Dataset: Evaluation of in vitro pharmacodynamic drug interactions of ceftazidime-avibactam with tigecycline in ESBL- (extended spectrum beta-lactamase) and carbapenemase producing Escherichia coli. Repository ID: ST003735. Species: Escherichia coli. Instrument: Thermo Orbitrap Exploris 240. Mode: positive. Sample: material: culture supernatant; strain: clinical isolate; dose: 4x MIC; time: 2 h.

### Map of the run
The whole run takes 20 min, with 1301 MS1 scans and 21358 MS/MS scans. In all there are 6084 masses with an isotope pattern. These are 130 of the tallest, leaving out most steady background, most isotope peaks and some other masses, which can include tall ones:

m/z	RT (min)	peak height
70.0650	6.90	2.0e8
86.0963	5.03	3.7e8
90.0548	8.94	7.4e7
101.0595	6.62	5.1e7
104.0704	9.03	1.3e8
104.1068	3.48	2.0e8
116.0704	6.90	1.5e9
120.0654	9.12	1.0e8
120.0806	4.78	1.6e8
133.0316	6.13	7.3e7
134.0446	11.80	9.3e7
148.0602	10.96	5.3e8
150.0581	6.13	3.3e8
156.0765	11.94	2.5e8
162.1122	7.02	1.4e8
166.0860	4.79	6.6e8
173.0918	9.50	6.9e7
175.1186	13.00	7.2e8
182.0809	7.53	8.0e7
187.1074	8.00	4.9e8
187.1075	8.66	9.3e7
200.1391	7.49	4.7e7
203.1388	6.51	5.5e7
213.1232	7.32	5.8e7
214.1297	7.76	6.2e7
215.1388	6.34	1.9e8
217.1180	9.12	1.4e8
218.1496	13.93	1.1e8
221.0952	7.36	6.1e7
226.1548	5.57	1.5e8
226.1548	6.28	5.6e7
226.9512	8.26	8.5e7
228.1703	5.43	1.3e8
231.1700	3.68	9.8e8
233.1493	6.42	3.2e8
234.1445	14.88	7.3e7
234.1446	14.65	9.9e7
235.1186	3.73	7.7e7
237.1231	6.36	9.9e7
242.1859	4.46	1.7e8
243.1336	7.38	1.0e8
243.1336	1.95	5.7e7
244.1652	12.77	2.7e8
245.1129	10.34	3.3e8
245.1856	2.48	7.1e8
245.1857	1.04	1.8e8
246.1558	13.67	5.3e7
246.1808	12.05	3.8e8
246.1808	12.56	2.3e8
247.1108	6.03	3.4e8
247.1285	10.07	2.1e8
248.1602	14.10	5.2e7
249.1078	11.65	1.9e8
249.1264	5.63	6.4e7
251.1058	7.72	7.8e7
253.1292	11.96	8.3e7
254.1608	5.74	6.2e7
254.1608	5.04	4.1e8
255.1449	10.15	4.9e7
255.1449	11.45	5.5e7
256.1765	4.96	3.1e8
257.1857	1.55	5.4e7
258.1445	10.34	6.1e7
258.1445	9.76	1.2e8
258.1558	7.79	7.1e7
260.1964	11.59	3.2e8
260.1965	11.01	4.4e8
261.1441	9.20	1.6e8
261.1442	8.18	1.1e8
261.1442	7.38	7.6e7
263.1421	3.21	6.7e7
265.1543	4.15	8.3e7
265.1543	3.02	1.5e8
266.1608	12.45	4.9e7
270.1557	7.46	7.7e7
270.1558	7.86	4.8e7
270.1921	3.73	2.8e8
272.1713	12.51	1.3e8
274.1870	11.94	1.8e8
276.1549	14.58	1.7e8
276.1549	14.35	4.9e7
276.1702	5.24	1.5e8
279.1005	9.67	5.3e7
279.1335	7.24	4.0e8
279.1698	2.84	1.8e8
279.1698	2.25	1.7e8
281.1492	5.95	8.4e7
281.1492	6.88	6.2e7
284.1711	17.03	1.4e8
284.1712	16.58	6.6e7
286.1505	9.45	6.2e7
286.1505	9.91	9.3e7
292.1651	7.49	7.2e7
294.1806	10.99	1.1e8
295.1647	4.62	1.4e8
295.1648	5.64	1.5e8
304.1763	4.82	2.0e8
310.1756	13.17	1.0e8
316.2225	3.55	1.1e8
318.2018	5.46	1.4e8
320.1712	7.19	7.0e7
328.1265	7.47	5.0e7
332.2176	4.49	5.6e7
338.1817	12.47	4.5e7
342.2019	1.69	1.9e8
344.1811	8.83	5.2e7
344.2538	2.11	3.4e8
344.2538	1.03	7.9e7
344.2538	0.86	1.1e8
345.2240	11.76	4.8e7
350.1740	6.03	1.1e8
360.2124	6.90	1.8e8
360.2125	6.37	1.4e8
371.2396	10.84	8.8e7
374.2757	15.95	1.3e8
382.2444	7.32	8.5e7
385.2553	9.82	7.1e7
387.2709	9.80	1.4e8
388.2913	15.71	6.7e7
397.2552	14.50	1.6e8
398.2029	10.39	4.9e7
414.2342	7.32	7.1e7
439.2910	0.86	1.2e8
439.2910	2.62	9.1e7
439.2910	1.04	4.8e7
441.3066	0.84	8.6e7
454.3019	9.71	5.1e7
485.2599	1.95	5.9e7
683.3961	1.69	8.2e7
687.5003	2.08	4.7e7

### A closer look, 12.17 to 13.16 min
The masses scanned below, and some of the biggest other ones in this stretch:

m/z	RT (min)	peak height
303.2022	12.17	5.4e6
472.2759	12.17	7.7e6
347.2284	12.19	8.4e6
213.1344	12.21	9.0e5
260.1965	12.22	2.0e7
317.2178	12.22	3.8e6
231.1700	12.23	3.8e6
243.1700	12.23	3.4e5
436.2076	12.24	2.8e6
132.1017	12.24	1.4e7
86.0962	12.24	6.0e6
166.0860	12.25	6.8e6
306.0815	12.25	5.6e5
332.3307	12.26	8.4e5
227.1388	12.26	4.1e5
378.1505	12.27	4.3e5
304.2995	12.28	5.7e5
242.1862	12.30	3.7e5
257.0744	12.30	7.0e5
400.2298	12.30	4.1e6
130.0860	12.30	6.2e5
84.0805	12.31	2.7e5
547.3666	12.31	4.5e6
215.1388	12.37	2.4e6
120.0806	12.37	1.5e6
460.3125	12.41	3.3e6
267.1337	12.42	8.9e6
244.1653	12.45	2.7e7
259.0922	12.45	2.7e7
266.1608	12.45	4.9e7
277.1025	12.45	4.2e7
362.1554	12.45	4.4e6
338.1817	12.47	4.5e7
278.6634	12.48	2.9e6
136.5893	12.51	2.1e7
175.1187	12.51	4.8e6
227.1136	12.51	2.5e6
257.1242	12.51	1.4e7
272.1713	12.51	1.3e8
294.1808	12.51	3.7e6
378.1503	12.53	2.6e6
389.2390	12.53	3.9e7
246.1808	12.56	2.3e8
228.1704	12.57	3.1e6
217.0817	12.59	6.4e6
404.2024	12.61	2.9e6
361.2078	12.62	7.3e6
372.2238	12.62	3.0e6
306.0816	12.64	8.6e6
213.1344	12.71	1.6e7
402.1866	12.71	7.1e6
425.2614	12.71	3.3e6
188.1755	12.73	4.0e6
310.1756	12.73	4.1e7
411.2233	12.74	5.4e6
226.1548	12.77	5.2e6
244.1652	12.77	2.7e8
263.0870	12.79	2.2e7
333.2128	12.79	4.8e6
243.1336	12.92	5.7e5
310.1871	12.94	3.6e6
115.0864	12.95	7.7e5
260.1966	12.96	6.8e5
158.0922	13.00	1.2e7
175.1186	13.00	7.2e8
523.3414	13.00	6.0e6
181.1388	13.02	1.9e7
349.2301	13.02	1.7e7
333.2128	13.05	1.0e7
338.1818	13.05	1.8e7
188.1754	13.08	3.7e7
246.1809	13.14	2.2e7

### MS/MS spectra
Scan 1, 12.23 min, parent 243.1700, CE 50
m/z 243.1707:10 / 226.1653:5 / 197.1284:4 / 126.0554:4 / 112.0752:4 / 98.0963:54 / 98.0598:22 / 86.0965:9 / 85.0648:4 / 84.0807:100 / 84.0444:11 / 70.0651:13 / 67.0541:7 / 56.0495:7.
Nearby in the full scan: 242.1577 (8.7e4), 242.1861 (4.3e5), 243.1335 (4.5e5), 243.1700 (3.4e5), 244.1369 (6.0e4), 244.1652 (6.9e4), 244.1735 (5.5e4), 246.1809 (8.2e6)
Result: The ion is C12H23N2O3+. Confidence 0.96.
Fragment ions: 56.0495: C3H6N+; 67.0541: C5H7+; 70.0651: C4H8N+; 84.0444: C4H6NO+; 84.0807: C5H10N+; 86.0965: C5H12N+; 98.0598: C5H8NO+; 98.0963: C6H12N+; 197.1284: C10H17N2O2+; 243.1707: C12H23N2O3+ precursor

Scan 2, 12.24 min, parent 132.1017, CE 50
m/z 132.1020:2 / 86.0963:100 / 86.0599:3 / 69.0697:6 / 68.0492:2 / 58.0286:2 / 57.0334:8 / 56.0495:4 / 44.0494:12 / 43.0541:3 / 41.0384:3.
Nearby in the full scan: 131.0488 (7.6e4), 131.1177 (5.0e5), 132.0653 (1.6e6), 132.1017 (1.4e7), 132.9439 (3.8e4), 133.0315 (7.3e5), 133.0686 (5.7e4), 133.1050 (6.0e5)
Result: Tentative: Leucine (C6H13NO2, [M+H]+), NC(CC(C)C)C(=O)O, or a close isomer. Could also be Norleucine (CCCCC(N)C(=O)O).
Fragment ions: 41.0384: C3H5+; 43.0541: C3H7+; 44.0494: C2H6N+; 69.0697: C5H9+; 86.0963: C5H12N+; 132.1020: C6H14NO2+ precursor

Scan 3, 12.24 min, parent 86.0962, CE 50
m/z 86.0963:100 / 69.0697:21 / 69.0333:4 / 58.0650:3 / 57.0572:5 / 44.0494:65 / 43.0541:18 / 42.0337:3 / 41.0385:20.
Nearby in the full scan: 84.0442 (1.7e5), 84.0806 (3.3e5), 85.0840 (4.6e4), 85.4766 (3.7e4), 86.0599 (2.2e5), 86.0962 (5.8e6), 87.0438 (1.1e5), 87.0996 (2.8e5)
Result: The ion is C5H12N+. Possibly formed in the source. Confidence 1.00.
Fragment ions: 41.0385: C3H5+; 42.0337: C2H4N+; 43.0541: C3H7+; 44.0494: C2H6N+; 58.0650: C3H8N+; 69.0697: C5H9+; 86.0963: C5H12N+ precursor

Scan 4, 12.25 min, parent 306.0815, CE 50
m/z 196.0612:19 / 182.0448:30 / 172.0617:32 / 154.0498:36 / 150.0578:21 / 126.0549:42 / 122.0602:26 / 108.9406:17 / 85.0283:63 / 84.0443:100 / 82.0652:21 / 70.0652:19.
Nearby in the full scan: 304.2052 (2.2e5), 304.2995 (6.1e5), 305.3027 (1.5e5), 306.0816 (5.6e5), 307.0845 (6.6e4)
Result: Likely formula C11H15NO9 ([M+H]+, ion C11H16NO9+). Confidence 0.96.
Fragment ions: 70.0652: C4H8N+; 82.0652: C5H8N+; 84.0443: C4H6NO+; 85.0283: C4H5O2+; 122.0602: C7H8NO+; 126.0549: C6H8NO2+; 154.0498: C7H8NO3+; 182.0448: C8H8NO4+

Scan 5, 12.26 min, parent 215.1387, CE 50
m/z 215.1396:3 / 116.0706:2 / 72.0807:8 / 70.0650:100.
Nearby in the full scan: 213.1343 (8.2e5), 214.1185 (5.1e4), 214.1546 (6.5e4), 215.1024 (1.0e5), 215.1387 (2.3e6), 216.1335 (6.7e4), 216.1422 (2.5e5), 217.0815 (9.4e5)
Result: [M+H]+ of H-Pro-Val-OH (C10H18N2O3); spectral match. CC(C)C(NC(=O)C1CCCN1)C(=O)O.
Fragment ions: 70.0650: C4H8N+ pyrrolinium (proline/pyrrolidine immonium); 72.0807: C4H10N+ valine immonium; 116.0706: C5H10NO2+; 215.1396: C10H19N2O3+ precursor

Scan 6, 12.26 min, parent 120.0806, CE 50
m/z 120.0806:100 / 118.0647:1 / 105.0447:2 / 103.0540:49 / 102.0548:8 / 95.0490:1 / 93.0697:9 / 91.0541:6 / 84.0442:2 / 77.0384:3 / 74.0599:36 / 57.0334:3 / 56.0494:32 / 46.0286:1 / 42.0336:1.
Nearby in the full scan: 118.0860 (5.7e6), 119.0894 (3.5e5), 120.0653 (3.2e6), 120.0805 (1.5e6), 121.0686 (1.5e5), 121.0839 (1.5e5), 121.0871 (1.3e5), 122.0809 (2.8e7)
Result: The ion is C8H10N+. Possibly formed in the source. Confidence 1.00.
Fragment ions: 56.0494: C3H6N+; 77.0384: C6H5+; 91.0541: C7H7+; 93.0697: C7H9+; 103.0540: C8H7+; 120.0806: C8H10N+ precursor

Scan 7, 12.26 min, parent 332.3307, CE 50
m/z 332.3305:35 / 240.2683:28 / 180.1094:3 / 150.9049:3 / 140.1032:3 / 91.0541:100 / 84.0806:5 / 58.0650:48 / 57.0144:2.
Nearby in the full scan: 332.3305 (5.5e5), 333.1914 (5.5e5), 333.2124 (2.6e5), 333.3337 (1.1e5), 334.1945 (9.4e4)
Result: The ion is C23H42N+. Confidence 1.00.
Fragment ions: 58.0650: C3H8N+; 84.0806: C5H10N+; 91.0541: C7H7+; 240.2683: C16H34N+; 332.3305: C23H42N+ precursor

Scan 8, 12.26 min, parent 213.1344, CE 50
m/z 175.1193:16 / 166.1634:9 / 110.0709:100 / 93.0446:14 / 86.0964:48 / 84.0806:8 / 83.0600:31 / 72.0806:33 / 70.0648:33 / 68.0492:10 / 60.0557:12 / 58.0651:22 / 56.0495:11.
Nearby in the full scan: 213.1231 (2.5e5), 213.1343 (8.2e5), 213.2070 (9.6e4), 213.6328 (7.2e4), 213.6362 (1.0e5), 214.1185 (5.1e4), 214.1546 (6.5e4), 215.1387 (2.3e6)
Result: Likely formula C9H16N4O2 ([M+H]+, ion C9H17N4O2+). Confidence 0.92.
Chance of each structure for C9H16N4O2 [M+H]+: 3-aminopropyl (2S)-2-amino-3-(1H-imidazol-5-yl)propanoate, NCCCOC(=O)C(N)Cc1cnc[nH]1: 0.13; NC(Cc1cnc[nH]1)C(=O)NCCCO (in silico): 0.06; something else: 0.81
Fragment ions: 56.0495: C3H6N+; 58.0651: C3H8N+; 68.0492: C4H6N+; 70.0648: C4H8N+; 72.0806: C4H10N+; 83.0600: C4H7N2+; 84.0806: C5H10N+; 86.0964: C5H12N+; 93.0446: C5H5N2+; 110.0709: C5H8N3+; 175.1193: C6H15N4O2+

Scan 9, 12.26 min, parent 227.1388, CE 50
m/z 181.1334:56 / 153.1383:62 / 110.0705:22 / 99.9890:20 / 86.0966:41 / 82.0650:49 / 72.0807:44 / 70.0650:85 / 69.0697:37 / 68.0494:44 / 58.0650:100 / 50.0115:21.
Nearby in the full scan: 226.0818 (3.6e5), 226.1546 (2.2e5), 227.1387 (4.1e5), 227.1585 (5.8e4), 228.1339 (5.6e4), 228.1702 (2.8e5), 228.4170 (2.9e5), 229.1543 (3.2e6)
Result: Likely formula C11H18N2O3 ([M+H]+, ion C11H19N2O3+). Confidence 0.97. Class: Carboxylic acids and derivatives.
Chance of each structure for C11H18N2O3 [M+H]+: cyclo(L-Leu-L-4-Hyp), CC(C)CC1NC(=O)C2CC(O)CN2C1=O: 0.12; CC(C)CC1NC(=O)C2C(O)CCN2C1=O: 0.10; CCC(C)C1NC(=O)C2C(O)CCN2C1=O: 0.07; CCC(C)C1NC(=O)C2CCC(O)N2C1=O: 0.04; Staphyloamide A, CCC(C)C1NC(=O)C2(O)CCCN2C1=O: 0.04; something else: 0.63
Fragment ions: 58.0650: C3H8N+; 68.0494: C4H6N+; 69.0697: C5H9+; 70.0650: C4H8N+; 72.0807: C4H10N+; 82.0650: C5H8N+; 86.0966: C5H12N+; 153.1383: C9H17N2+; 181.1334: C10H17N2O+

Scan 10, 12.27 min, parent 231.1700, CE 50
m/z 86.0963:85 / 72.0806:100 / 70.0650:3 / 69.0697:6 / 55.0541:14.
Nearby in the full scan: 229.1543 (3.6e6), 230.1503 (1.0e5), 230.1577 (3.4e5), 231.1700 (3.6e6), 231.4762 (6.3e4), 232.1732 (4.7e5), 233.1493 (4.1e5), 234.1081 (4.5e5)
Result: Likely formula C11H22N2O3 ([M+H]+, ion C11H23N2O3+). Confidence 0.98.
Fragment ions: 55.0541: C4H7+; 69.0697: C5H9+; 72.0806: C4H10N+; 86.0963: C5H12N+

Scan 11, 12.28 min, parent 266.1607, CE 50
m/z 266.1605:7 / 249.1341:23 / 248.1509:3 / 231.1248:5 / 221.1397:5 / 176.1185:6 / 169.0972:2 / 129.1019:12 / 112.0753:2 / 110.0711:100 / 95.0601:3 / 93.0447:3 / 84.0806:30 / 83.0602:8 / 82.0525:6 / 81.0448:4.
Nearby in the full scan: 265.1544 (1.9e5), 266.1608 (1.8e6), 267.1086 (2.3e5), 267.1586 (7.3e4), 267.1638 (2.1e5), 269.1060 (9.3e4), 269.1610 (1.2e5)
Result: The ion is C12H20N5O2+. Confidence 0.95. Class: Carboxylic acids and derivatives.
Fragment ions: 83.0602: C4H7N2+; 84.0806: C5H10N+; 110.0711: C5H8N3+; 129.1019: C6H13N2O+; 176.1185: C10H14N3+; 231.1248: C12H15N4O+; 249.1341: C12H17N4O2+; 266.1605: C12H20N5O2+ precursor

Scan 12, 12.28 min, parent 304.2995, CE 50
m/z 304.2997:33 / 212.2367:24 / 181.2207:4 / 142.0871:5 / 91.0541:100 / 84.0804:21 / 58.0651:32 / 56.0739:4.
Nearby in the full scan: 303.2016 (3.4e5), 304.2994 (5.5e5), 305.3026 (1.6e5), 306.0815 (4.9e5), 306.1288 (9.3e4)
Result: The ion is C21H38N+. Confidence 1.00.
Fragment ions: 58.0651: C3H8N+; 84.0804: C5H10N+; 91.0541: C7H7+; 212.2367: C14H30N+; 304.2997: C21H38N+ precursor

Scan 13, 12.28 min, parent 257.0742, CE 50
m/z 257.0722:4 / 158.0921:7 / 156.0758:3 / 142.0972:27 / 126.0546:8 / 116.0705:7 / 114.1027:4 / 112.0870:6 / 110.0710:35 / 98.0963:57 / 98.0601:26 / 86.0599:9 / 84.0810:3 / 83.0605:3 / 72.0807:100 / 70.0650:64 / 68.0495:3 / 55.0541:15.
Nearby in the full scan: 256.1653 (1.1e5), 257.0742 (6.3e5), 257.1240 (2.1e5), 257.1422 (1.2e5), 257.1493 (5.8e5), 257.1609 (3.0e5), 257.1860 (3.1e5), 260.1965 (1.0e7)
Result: The ion is C8H14N2NaO6+. Another ion of the same compound would help confirm this. Confidence 0.90.
Fragment ions: 55.0541: C4H7+; 70.0650: C4H8N+; 72.0807: C4H10N+; 86.0599: C4H8NO+; 98.0601: C5H8NO+; 98.0963: C6H12N+; 116.0705: C5H10NO2+; 126.0546: C6H8NO2+; 257.0722: C8H14N2NaO6+ precursor

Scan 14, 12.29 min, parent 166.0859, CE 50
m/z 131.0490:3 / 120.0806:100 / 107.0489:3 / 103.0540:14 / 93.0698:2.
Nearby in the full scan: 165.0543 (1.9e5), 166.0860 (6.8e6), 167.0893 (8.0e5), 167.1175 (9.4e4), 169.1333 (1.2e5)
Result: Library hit: Phenylalanine; C9H11NO2; [M+H]+; NC(Cc1ccccc1)C(=O)O. Regioisomers cannot be ruled out by MS2.
Fragment ions: 93.0698: C7H9+; 103.0540: C8H7+; 107.0489: C7H7O+; 120.0806: C8H10N+; 131.0490: C9H7O+

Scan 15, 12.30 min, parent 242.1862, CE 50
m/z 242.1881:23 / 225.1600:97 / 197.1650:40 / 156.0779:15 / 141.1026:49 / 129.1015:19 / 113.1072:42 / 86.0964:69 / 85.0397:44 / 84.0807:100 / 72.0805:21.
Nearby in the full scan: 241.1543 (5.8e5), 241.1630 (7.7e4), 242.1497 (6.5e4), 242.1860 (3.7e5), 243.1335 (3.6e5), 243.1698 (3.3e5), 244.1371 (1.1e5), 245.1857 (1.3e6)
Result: Likely formula C12H23N3O2 ([M+H]+, ion C12H24N3O2+). Confidence 0.73.
Chance of each structure for C12H23N3O2 [M+H]+: 3-(4-aminobutyl)-6-(2-methylpropyl)piperazine-2,5-dione, CC(C)CC1NC(=O)C(CCCCN)NC1=O: 0.23; 3-(4-aminobutyl)-6-[(2S)-butan-2-yl]piperazine-2,5-dione, CCC(C)C1NC(=O)C(CCCCN)NC1=O (in silico): 0.04; something else: 0.73
Fragment ions: 72.0805: C4H10N+; 84.0807: C5H10N+; 85.0397: C3H5N2O+; 86.0964: C5H12N+; 113.1072: C6H13N2+; 129.1015: C6H13N2O+; 141.1026: C7H13N2O+; 197.1650: C11H21N2O+; 225.1600: C12H21N2O2+; 242.1881: C12H24N3O2+ precursor

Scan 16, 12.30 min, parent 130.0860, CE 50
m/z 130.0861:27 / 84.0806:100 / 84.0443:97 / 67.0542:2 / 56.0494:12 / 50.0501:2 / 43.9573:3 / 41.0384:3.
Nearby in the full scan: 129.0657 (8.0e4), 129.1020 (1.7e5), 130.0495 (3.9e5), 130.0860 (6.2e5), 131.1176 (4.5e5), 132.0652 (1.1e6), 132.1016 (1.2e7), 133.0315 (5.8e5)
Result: The ion is C6H12NO2+. Confidence 1.00.
Fragment ions: 56.0494: C3H6N+; 84.0443: C4H6NO+; 84.0806: C5H10N+; 130.0861: C6H12NO2+ precursor

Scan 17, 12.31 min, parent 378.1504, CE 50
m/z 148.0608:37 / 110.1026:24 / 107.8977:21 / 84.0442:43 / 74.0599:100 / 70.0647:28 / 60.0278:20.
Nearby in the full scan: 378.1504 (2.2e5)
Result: Likely formula C14H23N3O9 ([M+H]+, ion C14H24N3O9+). Confidence 0.95.
Chance of each structure for C14H23N3O9 [M+H]+: Thr-Glu-Glu, CC(O)C(N)C(=O)NC(CCC(=O)O)C(=O)NC(CCC(=O)O)C(=O)O: 0.14; Glu-Thr-Glu, CC(O)C(NC(=O)C(N)CCC(=O)O)C(=O)NC(CCC(=O)O)C(=O)O: 0.05; something else: 0.81
Fragment ions: 70.0647: C4H8N+; 74.0599: C3H8NO+; 84.0442: C4H6NO+; 148.0608: C5H10NO4+

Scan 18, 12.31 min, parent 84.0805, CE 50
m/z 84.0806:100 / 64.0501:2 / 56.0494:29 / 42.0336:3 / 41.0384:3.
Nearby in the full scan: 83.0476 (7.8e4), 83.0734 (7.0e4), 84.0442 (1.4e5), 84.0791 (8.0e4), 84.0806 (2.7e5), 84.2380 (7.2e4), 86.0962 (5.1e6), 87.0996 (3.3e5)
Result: The ion is C5H10N+. Confidence 0.99.
Fragment ions: 41.0384: C3H5+; 42.0336: C2H4N+; 56.0494: C3H6N+; 84.0806: C5H10N+ precursor

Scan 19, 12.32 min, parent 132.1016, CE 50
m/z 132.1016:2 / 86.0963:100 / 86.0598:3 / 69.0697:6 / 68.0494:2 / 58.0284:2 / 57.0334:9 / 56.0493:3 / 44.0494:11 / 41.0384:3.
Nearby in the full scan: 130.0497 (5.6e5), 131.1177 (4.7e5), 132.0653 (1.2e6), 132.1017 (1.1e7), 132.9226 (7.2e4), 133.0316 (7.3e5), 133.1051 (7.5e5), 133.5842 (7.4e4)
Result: C6H13NO2, [M+H]+: Leucine or an isomer (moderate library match). CC(C)CC(N)C(=O)O Could also be Norleucine (CCCCC(N)C(=O)O).
Fragment ions: 41.0384: C3H5+; 44.0494: C2H6N+; 69.0697: C5H9+; 86.0963: C5H12N+; 132.1016: C6H14NO2+ precursor

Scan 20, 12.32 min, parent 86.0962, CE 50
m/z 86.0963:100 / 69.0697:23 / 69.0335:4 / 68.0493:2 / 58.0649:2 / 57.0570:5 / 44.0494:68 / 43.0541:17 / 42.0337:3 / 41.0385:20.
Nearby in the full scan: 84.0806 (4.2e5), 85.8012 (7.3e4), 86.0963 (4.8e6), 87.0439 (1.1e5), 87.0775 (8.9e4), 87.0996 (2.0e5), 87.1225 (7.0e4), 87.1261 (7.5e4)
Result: The ion is C5H12N+. Possibly formed in the source. Confidence 1.00.
Fragment ions: 41.0385: C3H5+; 42.0337: C2H4N+; 43.0541: C3H7+; 44.0494: C2H6N+; 69.0697: C5H9+; 86.0963: C5H12N+ precursor

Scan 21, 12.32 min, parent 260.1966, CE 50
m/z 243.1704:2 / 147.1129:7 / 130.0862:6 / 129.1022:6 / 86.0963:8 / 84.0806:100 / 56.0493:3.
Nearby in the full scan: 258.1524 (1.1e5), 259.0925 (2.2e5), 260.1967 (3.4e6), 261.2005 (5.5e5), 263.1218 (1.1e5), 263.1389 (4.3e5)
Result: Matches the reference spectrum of H-Lys-Leu-OH. Formula C12H25N3O3, ion [M+H]+, structure C(CCN)CC(N)C(=O)NC(CC(C)C)C(=O)O. The spectrum does not separate it from Lysyl-Isoleucine (CCC(C)C(NC(=O)C(N)CCCCN)C(=O)O).
Fragment ions: 56.0493: C3H6N+; 84.0806: C5H10N+; 86.0963: C5H12N+; 129.1022: C6H13N2O+; 130.0862: C6H12NO2+; 147.1129: C6H15N2O2+; 243.1704: C12H23N2O3+

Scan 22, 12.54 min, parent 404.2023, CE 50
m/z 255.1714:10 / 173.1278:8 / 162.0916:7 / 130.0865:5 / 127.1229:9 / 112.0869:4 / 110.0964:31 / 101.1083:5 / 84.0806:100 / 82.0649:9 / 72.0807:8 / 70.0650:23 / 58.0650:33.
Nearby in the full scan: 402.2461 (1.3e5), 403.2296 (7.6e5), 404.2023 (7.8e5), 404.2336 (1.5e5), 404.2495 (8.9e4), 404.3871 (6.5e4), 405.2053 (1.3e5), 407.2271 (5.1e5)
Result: Formula C17H29N3O8 ([M+H]+), rings plus double bonds: 5. No structure assigned.
Fragment ions: 58.0650: C3H8N+; 70.0650: C4H8N+; 72.0807: C4H10N+; 82.0649: C5H8N+; 84.0806: C5H10N+; 110.0964: C7H12N+; 112.0869: C5H10N3+; 127.1229: C7H15N2+; 130.0865: C6H12NO2+; 162.0916: C10H12NO+; 173.1278: C8H17N2O2+

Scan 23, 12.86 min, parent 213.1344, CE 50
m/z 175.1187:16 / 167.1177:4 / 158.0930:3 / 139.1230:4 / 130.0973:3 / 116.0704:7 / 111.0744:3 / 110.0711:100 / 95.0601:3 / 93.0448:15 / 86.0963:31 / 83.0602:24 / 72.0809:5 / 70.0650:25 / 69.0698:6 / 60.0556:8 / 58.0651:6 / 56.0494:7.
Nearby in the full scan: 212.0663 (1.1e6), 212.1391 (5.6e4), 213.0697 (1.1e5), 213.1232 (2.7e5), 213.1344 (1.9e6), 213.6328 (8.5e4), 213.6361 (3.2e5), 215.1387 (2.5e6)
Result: Reads as multiply charged ion. Another ion of the same compound would help confirm this. Confidence 0.90.

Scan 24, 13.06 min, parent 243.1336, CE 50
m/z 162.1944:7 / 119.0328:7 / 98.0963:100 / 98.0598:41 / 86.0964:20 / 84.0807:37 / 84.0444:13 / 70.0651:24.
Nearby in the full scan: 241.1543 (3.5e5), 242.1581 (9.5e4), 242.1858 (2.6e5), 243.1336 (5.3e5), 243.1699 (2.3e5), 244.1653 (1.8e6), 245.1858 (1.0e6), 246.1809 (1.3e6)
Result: The ion is C11H19N2O4+. Confidence 0.99.
Fragment ions: 70.0651: C4H8N+; 84.0444: C4H6NO+; 84.0807: C5H10N+; 86.0964: C5H12N+; 98.0598: C5H8NO+; 98.0963: C6H12N+; 119.0328: C4H7O4+

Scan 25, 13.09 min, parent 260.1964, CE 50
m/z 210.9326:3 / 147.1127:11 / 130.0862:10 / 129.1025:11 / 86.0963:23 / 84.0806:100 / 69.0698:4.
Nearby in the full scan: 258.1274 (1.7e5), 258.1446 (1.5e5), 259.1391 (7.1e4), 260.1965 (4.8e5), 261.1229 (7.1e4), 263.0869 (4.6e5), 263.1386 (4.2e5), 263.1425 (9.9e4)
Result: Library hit: H-Lys-Leu-OH; C12H25N3O3; [M+H]+; CC(C)CC(NC(=O)C(N)CCCCN)C(=O)O. Could also be Lysyl-Isoleucine (CCC(C)C(NC(=O)C(N)CCCCN)C(=O)O).
Fragment ions: 84.0806: C5H10N+; 86.0963: C5H12N+; 129.1025: C6H13N2O+; 130.0862: C6H12NO2+; 147.1127: C6H15N2O2+

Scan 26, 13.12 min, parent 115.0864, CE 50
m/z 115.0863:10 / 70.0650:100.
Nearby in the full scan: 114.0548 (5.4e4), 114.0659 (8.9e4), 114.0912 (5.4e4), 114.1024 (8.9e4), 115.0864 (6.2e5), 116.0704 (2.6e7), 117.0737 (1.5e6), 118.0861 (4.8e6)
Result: The ion is C5H11N2O+. Possibly formed in the source. Confidence 1.00.
Fragment ions: 70.0650: C4H8N+; 115.0863: C5H11N2O+ precursor

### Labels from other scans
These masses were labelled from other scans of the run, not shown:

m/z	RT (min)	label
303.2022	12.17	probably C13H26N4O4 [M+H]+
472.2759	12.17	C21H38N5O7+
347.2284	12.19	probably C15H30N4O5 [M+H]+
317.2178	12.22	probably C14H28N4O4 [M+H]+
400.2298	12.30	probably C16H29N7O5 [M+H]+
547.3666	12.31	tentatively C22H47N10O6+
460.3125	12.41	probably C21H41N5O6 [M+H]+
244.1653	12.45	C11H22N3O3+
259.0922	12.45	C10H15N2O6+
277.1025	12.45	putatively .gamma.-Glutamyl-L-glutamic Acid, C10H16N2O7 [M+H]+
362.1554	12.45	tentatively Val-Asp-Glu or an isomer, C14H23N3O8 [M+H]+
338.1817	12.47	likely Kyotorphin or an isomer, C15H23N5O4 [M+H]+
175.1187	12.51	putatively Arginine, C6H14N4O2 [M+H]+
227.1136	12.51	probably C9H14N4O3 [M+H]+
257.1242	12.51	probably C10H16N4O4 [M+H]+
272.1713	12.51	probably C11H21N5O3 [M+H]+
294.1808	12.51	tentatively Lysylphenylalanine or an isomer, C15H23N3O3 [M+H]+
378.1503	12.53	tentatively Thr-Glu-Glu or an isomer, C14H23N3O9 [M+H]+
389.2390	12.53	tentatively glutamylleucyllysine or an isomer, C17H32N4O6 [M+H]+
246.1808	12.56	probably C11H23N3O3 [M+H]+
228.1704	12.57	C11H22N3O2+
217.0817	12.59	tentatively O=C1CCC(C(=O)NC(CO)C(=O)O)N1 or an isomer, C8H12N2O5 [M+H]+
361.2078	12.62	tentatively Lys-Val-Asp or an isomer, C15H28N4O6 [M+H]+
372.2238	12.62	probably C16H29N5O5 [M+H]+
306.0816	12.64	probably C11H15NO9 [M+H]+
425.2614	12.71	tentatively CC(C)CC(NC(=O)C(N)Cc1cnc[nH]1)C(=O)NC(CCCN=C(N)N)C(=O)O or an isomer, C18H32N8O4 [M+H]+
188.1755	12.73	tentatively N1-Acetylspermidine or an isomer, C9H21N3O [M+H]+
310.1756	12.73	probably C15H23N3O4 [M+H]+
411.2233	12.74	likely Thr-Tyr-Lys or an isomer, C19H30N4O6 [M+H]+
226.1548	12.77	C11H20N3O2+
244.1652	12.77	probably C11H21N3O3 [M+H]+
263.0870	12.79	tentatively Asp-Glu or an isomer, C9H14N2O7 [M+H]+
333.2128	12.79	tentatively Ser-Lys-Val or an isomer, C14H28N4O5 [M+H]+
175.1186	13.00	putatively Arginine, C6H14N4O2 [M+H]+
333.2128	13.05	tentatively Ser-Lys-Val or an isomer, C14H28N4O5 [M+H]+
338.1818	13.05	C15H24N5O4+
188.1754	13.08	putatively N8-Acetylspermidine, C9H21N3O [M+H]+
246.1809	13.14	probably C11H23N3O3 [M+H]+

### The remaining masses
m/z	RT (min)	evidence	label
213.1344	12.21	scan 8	probably C9H16N4O2 [M+H]+
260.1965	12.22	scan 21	putatively H-Lys-Leu-OH or an isomer, C12H25N3O3 [M+H]+
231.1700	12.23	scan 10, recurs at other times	probably C11H22N2O3 [M+H]+ (perhaps background, or a peak's tail)
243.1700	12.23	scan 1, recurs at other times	C12H23N2O3+ (perhaps background, or a peak's tail)
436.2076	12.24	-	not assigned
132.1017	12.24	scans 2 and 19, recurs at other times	tentatively Leucine or an isomer, C6H13NO2 [M+H]+ (perhaps background, or a peak's tail)
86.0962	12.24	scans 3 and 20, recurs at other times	C5H12N+ (perhaps background, or a peak's tail)
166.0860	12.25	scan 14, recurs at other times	putatively Phenylalanine, C9H11NO2 [M+H]+ (perhaps background, or a peak's tail)
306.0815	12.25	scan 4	probably C11H15NO9 [M+H]+
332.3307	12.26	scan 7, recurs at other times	C23H42N+ (perhaps background, or a peak's tail)
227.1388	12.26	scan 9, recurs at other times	probably C11H18N2O3 [M+H]+ (perhaps background, or a peak's tail)
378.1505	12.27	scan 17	probably C14H23N3O9 [M+H]+
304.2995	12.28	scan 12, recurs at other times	C21H38N+ (perhaps background, or a peak's tail)
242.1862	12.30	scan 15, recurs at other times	probably C12H23N3O2 [M+H]+ (perhaps background, or a peak's tail)
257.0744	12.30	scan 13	probably C8H14N2NaO6+
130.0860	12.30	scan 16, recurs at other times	C6H12NO2+ (perhaps background, or a peak's tail)
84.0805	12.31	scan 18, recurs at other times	C5H10N+ (perhaps background, or a peak's tail)
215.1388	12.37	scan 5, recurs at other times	putatively H-Pro-Val-OH, C10H18N2O3 [M+H]+ (perhaps background, or a peak's tail)
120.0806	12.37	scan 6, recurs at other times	C8H10N+ (perhaps background, or a peak's tail)
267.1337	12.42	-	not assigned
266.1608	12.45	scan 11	C12H20N5O2+
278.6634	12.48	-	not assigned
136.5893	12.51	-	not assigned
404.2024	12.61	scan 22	probably C17H29N3O8 [M+H]+
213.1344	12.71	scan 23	probably a multiply charged ion
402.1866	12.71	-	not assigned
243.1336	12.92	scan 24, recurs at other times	C11H19N2O4+ (perhaps background, or a peak's tail)
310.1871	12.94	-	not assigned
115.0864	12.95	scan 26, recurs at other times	C5H11N2O+ (perhaps background, or a peak's tail)
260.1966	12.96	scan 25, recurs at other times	putatively H-Lys-Leu-OH or an isomer, C12H25N3O3 [M+H]+ (perhaps background, or a peak's tail)
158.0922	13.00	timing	probably [M+H-NH3]+ of the molecule that gives 175.1186 (putatively Arginine)
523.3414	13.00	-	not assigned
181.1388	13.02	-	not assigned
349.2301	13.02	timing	probably [2M+H]+ of the molecule that gives 175.1186 (putatively Arginine)

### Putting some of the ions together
- At 13.00 min, 3 masses probably come from one molecule, putatively Arginine (C6H14N4O2): 175.1186 [M+H]+, 349.2301 [2M+H]+ and 158.0922 [M+H-NH3]+.